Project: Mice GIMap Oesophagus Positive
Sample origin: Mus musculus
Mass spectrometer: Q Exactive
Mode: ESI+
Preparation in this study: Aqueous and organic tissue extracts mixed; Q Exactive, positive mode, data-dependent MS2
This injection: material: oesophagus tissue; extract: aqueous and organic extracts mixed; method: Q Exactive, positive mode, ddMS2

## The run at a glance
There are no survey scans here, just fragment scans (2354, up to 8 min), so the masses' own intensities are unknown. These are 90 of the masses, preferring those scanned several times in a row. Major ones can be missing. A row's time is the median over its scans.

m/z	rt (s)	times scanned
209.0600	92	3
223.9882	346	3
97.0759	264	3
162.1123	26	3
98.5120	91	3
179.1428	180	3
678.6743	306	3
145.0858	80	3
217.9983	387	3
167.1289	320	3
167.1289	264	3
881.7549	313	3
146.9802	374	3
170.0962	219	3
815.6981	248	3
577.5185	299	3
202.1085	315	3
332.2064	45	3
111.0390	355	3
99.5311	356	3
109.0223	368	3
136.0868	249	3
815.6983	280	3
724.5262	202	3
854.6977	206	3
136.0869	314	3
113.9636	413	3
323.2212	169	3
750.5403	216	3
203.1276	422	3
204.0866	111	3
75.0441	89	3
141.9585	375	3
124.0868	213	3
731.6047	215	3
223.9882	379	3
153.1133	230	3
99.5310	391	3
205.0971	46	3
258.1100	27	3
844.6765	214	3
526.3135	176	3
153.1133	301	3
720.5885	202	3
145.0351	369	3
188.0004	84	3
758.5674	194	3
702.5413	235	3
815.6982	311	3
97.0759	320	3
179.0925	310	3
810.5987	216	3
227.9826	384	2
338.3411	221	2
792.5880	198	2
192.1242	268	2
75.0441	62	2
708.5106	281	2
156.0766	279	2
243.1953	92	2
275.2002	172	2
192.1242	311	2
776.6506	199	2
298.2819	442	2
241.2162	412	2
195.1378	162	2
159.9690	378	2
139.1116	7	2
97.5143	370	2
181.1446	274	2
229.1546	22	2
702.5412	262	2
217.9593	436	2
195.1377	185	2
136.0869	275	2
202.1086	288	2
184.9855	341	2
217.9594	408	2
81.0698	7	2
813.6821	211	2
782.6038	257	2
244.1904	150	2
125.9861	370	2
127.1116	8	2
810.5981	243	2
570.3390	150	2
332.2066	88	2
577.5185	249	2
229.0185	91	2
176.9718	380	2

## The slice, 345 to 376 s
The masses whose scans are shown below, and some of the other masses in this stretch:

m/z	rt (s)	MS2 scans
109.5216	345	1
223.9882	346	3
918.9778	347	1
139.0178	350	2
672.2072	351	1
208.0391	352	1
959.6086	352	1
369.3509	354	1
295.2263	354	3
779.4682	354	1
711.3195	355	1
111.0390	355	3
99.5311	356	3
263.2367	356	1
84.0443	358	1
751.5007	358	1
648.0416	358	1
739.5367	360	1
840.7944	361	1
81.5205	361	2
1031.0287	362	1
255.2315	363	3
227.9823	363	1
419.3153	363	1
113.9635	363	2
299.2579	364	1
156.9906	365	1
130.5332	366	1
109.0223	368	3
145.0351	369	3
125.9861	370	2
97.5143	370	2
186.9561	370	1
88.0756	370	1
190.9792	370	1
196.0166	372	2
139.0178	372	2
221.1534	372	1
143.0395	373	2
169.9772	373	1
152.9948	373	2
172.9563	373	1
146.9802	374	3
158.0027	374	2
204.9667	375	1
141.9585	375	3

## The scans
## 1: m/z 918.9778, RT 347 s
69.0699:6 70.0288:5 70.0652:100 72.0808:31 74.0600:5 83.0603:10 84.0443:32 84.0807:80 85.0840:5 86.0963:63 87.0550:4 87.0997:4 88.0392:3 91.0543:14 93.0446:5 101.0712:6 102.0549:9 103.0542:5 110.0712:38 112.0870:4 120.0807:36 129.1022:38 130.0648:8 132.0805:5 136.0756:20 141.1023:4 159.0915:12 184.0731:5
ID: By mass alone: 159.0915 C10H11N2+, 136.0756 C8H10NO+, 132.0805 C9H10N+, 130.0648 C9H8N+, 129.1022 C6H13N2O+, 120.0807 C8H10N+, 110.0712 C5H8N3+, 103.0542 C8H7+, 102.0549 C4H8NO2+, 101.0712 C4H9N2O+, 91.0543 C7H7+, 86.0963 C5H12N+, 84.0807 C5H10N+, 84.0443 C4H6NO+, 83.0603 C4H7N2+, 74.0600 C3H8NO+, 72.0808 C4H10N+, 70.0652 C4H8N+, 69.0699 C5H9+. No confident formula. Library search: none.

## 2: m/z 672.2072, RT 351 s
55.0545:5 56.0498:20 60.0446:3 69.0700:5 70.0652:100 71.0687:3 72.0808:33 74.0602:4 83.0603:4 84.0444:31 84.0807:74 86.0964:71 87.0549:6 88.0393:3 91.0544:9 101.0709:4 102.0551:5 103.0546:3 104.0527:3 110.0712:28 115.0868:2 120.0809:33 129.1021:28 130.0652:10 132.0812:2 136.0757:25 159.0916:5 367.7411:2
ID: By mass alone: 136.0757 C8H10NO+, 130.0652 C9H8N+, 129.1021 C6H13N2O+, 120.0809 C8H10N+, 110.0712 C5H8N3+, 102.0551 C4H8NO2+, 91.0544 C7H7+, 87.0549 C3H7N2O+, 86.0964 C5H12N+, 84.0807 C5H10N+, 84.0444 C4H6NO+, 72.0808 C4H10N+, 70.0652 C4H8N+, 69.0700 C5H9+, 56.0498 C3H6N+, 55.0545 C4H7+. No confident formula. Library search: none.

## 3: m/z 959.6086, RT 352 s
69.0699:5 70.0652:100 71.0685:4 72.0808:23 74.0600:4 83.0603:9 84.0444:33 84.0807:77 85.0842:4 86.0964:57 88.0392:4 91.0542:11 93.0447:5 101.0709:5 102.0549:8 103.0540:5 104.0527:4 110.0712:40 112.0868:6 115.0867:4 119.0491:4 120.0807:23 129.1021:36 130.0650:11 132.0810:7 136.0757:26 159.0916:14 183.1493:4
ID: By mass alone: 159.0916 C10H11N2+, 136.0757 C8H10NO+, 132.0810 C9H10N+, 130.0650 C9H8N+, 129.1021 C6H13N2O+, 120.0807 C8H10N+, 112.0868 C5H10N3+, 110.0712 C5H8N3+, 103.0540 C8H7+, 102.0549 C4H8NO2+, 101.0709 C4H9N2O+, 93.0447 C5H5N2+, 91.0542 C7H7+, 86.0964 C5H12N+, 84.0807 C5H10N+, 84.0444 C4H6NO+, 83.0603 C4H7N2+, 72.0808 C4H10N+, 70.0652 C4H8N+. No confident formula. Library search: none.

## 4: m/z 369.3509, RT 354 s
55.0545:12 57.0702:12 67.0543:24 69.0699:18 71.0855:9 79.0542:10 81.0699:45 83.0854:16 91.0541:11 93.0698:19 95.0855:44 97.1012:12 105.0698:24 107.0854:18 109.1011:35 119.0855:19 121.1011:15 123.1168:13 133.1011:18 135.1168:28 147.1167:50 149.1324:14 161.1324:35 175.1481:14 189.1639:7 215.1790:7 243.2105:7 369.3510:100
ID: The ion is C27H45+. Estimated probability 1.00. Class: Steroids and steroid derivatives.
Peak assignments:
55.0545 = C4H7+
57.0702 = C4H9+
67.0543 = C5H7+
69.0699 = C5H9+
71.0855 = C5H11+
79.0542 = C6H7+
81.0699 = C6H9+
83.0854 = C6H11+
91.0541 = C7H7+
93.0698 = C7H9+
95.0855 = C7H11+
97.1012 = C7H13+
105.0698 = C8H9+
107.0854 = C8H11+
109.1011 = C8H13+
119.0855 = C9H11+
123.1168 = C9H15+
133.1011 = C10H13+
135.1168 = C10H15+
147.1167 = C11H15+
149.1324 = C11H17+
161.1324 = C12H17+
175.1481 = C13H19+ (C14H26 lost)
189.1639 = C14H21+ (C13H24 lost)
215.1790 = C16H23+ (C11H22 lost)
243.2105 = C18H27+ (C9H18 lost)
369.3510 = C27H45+ (precursor)

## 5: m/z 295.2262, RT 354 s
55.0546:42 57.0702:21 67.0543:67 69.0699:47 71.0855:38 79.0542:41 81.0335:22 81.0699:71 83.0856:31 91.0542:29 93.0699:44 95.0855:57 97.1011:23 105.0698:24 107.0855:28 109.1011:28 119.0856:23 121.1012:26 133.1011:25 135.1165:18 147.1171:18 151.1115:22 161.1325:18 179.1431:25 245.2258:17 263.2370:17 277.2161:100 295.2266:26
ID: The ion is C18H31O3+. Estimated probability 1.00.
Peak assignments:
55.0546 = C4H7+
57.0702 = C4H9+
67.0543 = C5H7+
69.0699 = C5H9+
71.0855 = C5H11+
79.0542 = C6H7+
81.0335 = C5H5O+
81.0699 = C6H9+
83.0856 = C6H11+
91.0542 = C7H7+
93.0699 = C7H9+
95.0855 = C7H11+
97.1011 = C7H13+ (C11H18O3 lost)
105.0698 = C8H9+ (C10H22O3 lost)
107.0855 = C8H11+ (C10H20O3 lost)
109.1011 = C8H13+ (C10H18O3 lost)
119.0856 = C9H11+ (C9H20O3 lost)
133.1011 = C10H13+ (C8H18O3 lost)
135.1165 = C10H15+ (C8H16O3 lost)
147.1171 = C11H15+ (C7H16O3 lost)
151.1115 = C10H15O+ (C8H16O2 lost)
161.1325 = C12H17+ (C6H14O3 lost)
179.1431 = C12H19O+ (C6H12O2 lost)
277.2161 = C18H29O2+ (H2O lost)
295.2266 = C18H31O3+ (precursor)

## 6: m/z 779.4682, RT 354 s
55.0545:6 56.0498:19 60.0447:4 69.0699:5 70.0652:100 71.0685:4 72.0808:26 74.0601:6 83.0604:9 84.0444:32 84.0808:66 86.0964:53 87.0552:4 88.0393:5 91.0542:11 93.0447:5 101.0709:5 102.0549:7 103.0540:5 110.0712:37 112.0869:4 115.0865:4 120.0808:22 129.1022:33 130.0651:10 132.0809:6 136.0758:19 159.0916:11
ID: By mass alone: 159.0916 C10H11N2+, 136.0758 C8H10NO+, 132.0809 C9H10N+, 130.0651 C9H8N+, 129.1022 C6H13N2O+, 120.0808 C8H10N+, 110.0712 C5H8N3+, 103.0540 C8H7+, 102.0549 C4H8NO2+, 93.0447 C5H5N2+, 91.0542 C7H7+, 86.0964 C5H12N+, 84.0808 C5H10N+, 84.0444 C4H6NO+, 83.0604 C4H7N2+, 74.0601 C3H8NO+, 72.0808 C4H10N+, 70.0652 C4H8N+, 56.0498 C3H6N+, 55.0545 C4H7+. No confident formula. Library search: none.

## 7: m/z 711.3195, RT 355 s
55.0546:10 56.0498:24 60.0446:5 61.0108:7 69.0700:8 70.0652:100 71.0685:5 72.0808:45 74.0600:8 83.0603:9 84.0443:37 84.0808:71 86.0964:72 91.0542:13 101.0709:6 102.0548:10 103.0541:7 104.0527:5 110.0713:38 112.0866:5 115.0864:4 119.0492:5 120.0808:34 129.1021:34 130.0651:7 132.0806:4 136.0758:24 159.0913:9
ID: By mass alone: 159.0913 C10H11N2+, 136.0758 C8H10NO+, 130.0651 C9H8N+, 129.1021 C6H13N2O+, 120.0808 C8H10N+, 110.0713 C5H8N3+, 103.0541 C8H7+, 102.0548 C4H8NO2+, 101.0709 C4H9N2O+, 91.0542 C7H7+, 86.0964 C5H12N+, 84.0808 C5H10N+, 84.0443 C4H6NO+, 83.0603 C4H7N2+, 74.0600 C3H8NO+, 72.0808 C4H10N+, 70.0652 C4H8N+, 69.0700 C5H9+, 56.0498 C3H6N+, 55.0546 C4H7+. No confident formula. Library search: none.

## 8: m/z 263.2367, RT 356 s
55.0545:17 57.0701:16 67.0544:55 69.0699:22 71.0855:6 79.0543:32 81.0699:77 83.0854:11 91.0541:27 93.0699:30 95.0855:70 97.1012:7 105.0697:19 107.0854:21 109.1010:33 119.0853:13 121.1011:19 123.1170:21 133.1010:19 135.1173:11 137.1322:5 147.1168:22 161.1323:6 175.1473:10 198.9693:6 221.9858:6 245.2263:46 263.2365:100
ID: The ion is C18H31O+. Estimated probability 1.00.
Peak assignments:
55.0545 = C4H7+
57.0701 = C4H9+
67.0544 = C5H7+ (C13H24O lost)
69.0699 = C5H9+ (C13H22O lost)
71.0855 = C5H11+ (C13H20O lost)
79.0543 = C6H7+ (C12H24O lost)
81.0699 = C6H9+ (C12H22O lost)
83.0854 = C6H11+ (C12H20O lost)
91.0541 = C7H7+ (C11H24O lost)
93.0699 = C7H9+ (C11H22O lost)
95.0855 = C7H11+ (C11H20O lost)
97.1012 = C7H13+ (C11H18O lost)
105.0697 = C8H9+ (C10H22O lost)
107.0854 = C8H11+ (C10H20O lost)
109.1010 = C8H13+ (C10H18O lost)
119.0853 = C9H11+ (C9H20O lost)
123.1170 = C9H15+ (C9H16O lost)
133.1010 = C10H13+ (C8H18O lost)
135.1173 = C10H15+ (C8H16O lost)
137.1322 = C10H17+ (C8H14O lost)
147.1168 = C11H15+ (C7H16O lost)
161.1323 = C12H17+ (C6H14O lost)
175.1473 = C13H19+ (C5H12O lost)
245.2263 = C18H29+ (H2O lost)
263.2365 = C18H31O+ (precursor)

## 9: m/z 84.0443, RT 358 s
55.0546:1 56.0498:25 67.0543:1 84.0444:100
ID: The ion is C4H6NO+. Possibly formed in the source. Estimated probability 0.99.
Peak assignments:
56.0498 = C3H6N+ (CO lost)
84.0444 = C4H6NO+ (precursor)

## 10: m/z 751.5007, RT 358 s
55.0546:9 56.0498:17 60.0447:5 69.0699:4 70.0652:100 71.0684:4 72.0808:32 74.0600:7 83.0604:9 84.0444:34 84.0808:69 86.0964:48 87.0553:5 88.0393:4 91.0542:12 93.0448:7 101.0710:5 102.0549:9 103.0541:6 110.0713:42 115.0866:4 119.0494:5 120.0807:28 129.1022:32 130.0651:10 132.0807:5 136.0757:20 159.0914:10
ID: By mass alone: 159.0914 C10H11N2+, 136.0757 C8H10NO+, 132.0807 C9H10N+, 130.0651 C9H8N+, 129.1022 C6H13N2O+, 120.0807 C8H10N+, 110.0713 C5H8N3+, 103.0541 C8H7+, 102.0549 C4H8NO2+, 101.0710 C4H9N2O+, 93.0448 C5H5N2+, 91.0542 C7H7+, 86.0964 C5H12N+, 84.0808 C5H10N+, 84.0444 C4H6NO+, 83.0604 C4H7N2+, 74.0600 C3H8NO+, 72.0808 C4H10N+, 70.0652 C4H8N+, 60.0447 C2H6NO+, 56.0498 C3H6N+, 55.0546 C4H7+. No confident formula. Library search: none.

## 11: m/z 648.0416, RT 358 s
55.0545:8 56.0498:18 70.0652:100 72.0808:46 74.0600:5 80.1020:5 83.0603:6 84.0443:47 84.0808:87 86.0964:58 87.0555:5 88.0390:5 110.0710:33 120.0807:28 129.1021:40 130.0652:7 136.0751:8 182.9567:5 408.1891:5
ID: By mass alone: 130.0652 C9H8N+, 129.1021 C6H13N2O+, 120.0807 C8H10N+, 110.0710 C5H8N3+, 87.0555 C3H7N2O+, 86.0964 C5H12N+, 84.0808 C5H10N+, 84.0443 C4H6NO+, 83.0603 C4H7N2+, 74.0600 C3H8NO+, 72.0808 C4H10N+, 70.0652 C4H8N+, 56.0498 C3H6N+, 55.0545 C4H7+. No confident formula. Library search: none.

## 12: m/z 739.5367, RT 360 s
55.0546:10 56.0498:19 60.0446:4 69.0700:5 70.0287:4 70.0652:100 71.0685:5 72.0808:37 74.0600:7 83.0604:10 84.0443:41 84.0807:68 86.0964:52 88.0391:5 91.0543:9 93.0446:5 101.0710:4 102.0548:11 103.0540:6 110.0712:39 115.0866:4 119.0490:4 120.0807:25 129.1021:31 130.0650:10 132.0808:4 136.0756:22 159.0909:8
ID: By mass alone: 136.0756 C8H10NO+, 130.0650 C9H8N+, 129.1021 C6H13N2O+, 120.0807 C8H10N+, 110.0712 C5H8N3+, 103.0540 C8H7+, 102.0548 C4H8NO2+, 91.0543 C7H7+, 88.0391 C3H6NO2+, 86.0964 C5H12N+, 84.0807 C5H10N+, 84.0443 C4H6NO+, 83.0604 C4H7N2+, 74.0600 C3H8NO+, 72.0808 C4H10N+, 70.0652 C4H8N+, 69.0700 C5H9+, 56.0498 C3H6N+, 55.0546 C4H7+. Formula candidates: C43H71N4O6+ 0.12. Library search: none.

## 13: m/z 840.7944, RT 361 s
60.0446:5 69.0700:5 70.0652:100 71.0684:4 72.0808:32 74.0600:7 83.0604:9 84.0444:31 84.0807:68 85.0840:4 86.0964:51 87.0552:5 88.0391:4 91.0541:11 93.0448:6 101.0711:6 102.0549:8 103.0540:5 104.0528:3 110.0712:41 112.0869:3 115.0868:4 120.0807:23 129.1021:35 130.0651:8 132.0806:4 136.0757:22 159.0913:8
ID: By mass alone: 159.0913 C10H11N2+, 136.0757 C8H10NO+, 130.0651 C9H8N+, 129.1021 C6H13N2O+, 120.0807 C8H10N+, 110.0712 C5H8N3+, 102.0549 C4H8NO2+, 101.0711 C4H9N2O+, 93.0448 C5H5N2+, 91.0541 C7H7+, 87.0552 C3H7N2O+, 86.0964 C5H12N+, 84.0807 C5H10N+, 84.0444 C4H6NO+, 83.0604 C4H7N2+, 74.0600 C3H8NO+, 72.0808 C4H10N+, 70.0652 C4H8N+, 60.0446 C2H6NO+. No confident formula. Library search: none.

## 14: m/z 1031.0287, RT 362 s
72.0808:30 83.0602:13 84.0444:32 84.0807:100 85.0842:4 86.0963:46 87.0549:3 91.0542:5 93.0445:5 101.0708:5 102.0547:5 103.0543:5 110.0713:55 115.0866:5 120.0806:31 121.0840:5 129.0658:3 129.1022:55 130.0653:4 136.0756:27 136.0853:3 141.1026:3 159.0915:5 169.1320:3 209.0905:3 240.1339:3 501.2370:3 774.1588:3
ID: By mass alone: 136.0756 C8H10NO+, 129.1022 C6H13N2O+, 120.0806 C8H10N+, 110.0713 C5H8N3+, 103.0543 C8H7+, 93.0445 C5H5N2+, 91.0542 C7H7+, 86.0963 C5H12N+, 84.0807 C5H10N+, 84.0444 C4H6NO+, 83.0602 C4H7N2+, 72.0808 C4H10N+. No confident formula. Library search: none.

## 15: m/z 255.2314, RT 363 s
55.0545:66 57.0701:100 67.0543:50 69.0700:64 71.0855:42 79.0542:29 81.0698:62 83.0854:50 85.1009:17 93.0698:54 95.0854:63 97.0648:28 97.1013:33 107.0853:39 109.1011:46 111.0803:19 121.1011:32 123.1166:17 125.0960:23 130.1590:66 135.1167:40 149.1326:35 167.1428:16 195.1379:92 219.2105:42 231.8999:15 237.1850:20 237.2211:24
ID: The ion is C16H31O2+. Estimated probability 1.00. Class: Fatty Acyls.
Peak assignments:
55.0545 = C4H7+
57.0701 = C4H9+ (C12H22O2 lost)
67.0543 = C5H7+ (C11H24O2 lost)
69.0700 = C5H9+ (C11H22O2 lost)
71.0855 = C5H11+ (C11H20O2 lost)
79.0542 = C6H7+
81.0698 = C6H9+ (C10H22O2 lost)
83.0854 = C6H11+ (C10H20O2 lost)
85.1009 = C6H13+ (C10H18O2 lost)
93.0698 = C7H9+
95.0854 = C7H11+ (C9H20O2 lost)
97.0648 = C6H9O+ (C10H22O lost)
97.1013 = C7H13+ (C9H18O2 lost)
107.0853 = C8H11+
109.1011 = C8H13+ (C8H18O2 lost)
111.0803 = C7H11O+ (C9H20O lost)
123.1166 = C9H15+ (C7H16O2 lost)
125.0960 = C8H13O+ (C8H18O lost)
135.1167 = C10H15+
167.1428 = C11H19O+ (C5H12O lost)
219.2105 = C16H27+ (2 H2O lost)
237.2211 = C16H29O+ (H2O lost)

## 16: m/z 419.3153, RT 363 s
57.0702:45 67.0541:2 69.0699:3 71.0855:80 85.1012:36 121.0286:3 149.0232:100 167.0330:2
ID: Neutral formula C26H42O4 ([M+H]+); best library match Diisononyl phthalate, SMILES CC(C)CCCCCCOC(=O)c1ccccc1C(=O)OCCCCCCC(C)C. Regioisomers cannot be ruled out by MS2.
Peak assignments:
57.0702 = C4H9+
71.0855 = C5H11+
85.1012 = C6H13+
121.0286 = C7H5O2+
149.0232 = C8H5O3+

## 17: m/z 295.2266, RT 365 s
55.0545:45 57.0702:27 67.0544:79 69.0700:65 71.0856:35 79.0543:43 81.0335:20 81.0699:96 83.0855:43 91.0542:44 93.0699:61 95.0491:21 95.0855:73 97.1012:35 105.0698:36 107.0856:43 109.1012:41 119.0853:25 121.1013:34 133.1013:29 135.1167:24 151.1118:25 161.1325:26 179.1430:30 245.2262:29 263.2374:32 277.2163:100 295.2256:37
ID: The ion is C18H31O3+. Estimated probability 1.00.
Peak assignments:
55.0545 = C4H7+
57.0702 = C4H9+
67.0544 = C5H7+
69.0700 = C5H9+
71.0856 = C5H11+
79.0543 = C6H7+
81.0335 = C5H5O+
81.0699 = C6H9+
83.0855 = C6H11+
91.0542 = C7H7+
93.0699 = C7H9+
95.0491 = C6H7O+
95.0855 = C7H11+
97.1012 = C7H13+ (C11H18O3 lost)
105.0698 = C8H9+ (C10H22O3 lost)
107.0856 = C8H11+ (C10H20O3 lost)
109.1012 = C8H13+ (C10H18O3 lost)
119.0853 = C9H11+ (C9H20O3 lost)
133.1013 = C10H13+ (C8H18O3 lost)
135.1167 = C10H15+ (C8H16O3 lost)
151.1118 = C10H15O+ (C8H16O2 lost)
161.1325 = C12H17+ (C6H14O3 lost)
179.1430 = C12H19O+ (C6H12O2 lost)
277.2163 = C18H29O2+ (H2O lost)
295.2256 = C18H31O3+ (precursor)

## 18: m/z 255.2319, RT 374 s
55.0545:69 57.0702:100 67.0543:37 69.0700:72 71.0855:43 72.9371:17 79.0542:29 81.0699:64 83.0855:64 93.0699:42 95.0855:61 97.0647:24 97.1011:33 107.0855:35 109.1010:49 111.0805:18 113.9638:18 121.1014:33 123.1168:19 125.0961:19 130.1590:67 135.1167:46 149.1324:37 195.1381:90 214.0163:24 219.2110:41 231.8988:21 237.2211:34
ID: The ion is C16H31O2+. Estimated probability 1.00. Class: Fatty Acyls.
Peak assignments:
55.0545 = C4H7+
57.0702 = C4H9+ (C12H22O2 lost)
67.0543 = C5H7+ (C11H24O2 lost)
69.0700 = C5H9+ (C11H22O2 lost)
71.0855 = C5H11+ (C11H20O2 lost)
79.0542 = C6H7+
81.0699 = C6H9+ (C10H22O2 lost)
83.0855 = C6H11+ (C10H20O2 lost)
93.0699 = C7H9+
95.0855 = C7H11+ (C9H20O2 lost)
97.0647 = C6H9O+ (C10H22O lost)
97.1011 = C7H13+ (C9H18O2 lost)
107.0855 = C8H11+
109.1010 = C8H13+ (C8H18O2 lost)
111.0805 = C7H11O+ (C9H20O lost)
123.1168 = C9H15+ (C7H16O2 lost)
125.0961 = C8H13O+ (C8H18O lost)
135.1167 = C10H15+
219.2110 = C16H27+ (2 H2O lost)
237.2211 = C16H29O+ (H2O lost)

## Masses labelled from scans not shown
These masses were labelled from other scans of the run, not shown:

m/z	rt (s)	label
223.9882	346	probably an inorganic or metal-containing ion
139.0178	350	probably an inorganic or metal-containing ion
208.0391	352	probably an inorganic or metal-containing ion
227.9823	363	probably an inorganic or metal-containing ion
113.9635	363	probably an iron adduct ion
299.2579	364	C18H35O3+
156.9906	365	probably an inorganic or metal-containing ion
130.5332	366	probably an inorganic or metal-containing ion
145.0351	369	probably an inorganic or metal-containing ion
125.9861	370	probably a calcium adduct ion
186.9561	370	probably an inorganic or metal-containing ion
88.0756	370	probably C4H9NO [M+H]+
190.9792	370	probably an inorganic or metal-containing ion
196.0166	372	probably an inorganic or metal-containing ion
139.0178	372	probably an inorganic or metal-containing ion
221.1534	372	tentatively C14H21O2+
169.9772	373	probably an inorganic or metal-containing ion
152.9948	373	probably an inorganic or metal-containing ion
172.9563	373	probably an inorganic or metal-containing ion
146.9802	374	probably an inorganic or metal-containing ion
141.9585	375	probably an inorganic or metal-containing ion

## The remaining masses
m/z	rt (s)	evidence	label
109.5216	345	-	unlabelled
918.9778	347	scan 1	unlabelled
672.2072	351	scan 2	unlabelled
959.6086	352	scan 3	unlabelled
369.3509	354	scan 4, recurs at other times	C27H45+ (perhaps background, or a peak's tail)
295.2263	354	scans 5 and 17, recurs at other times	C18H31O3+ (perhaps background, or a peak's tail)
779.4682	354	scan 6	unlabelled
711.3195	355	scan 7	unlabelled
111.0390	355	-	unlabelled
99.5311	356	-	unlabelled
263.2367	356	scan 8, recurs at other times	C18H31O+ (perhaps background, or a peak's tail)
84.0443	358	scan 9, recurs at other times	C4H6NO+ (perhaps background, or a peak's tail)
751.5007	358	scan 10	unlabelled
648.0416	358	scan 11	unlabelled
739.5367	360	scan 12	unlabelled
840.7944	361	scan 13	unlabelled
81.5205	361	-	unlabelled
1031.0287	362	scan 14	unlabelled
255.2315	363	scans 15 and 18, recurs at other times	C16H31O2+ (perhaps background, or a peak's tail)
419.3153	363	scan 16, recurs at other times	putatively Diisononyl phthalate or an isomer, C26H42O4 [M+H]+, usually a lab contaminant (perhaps background, or a peak's tail)
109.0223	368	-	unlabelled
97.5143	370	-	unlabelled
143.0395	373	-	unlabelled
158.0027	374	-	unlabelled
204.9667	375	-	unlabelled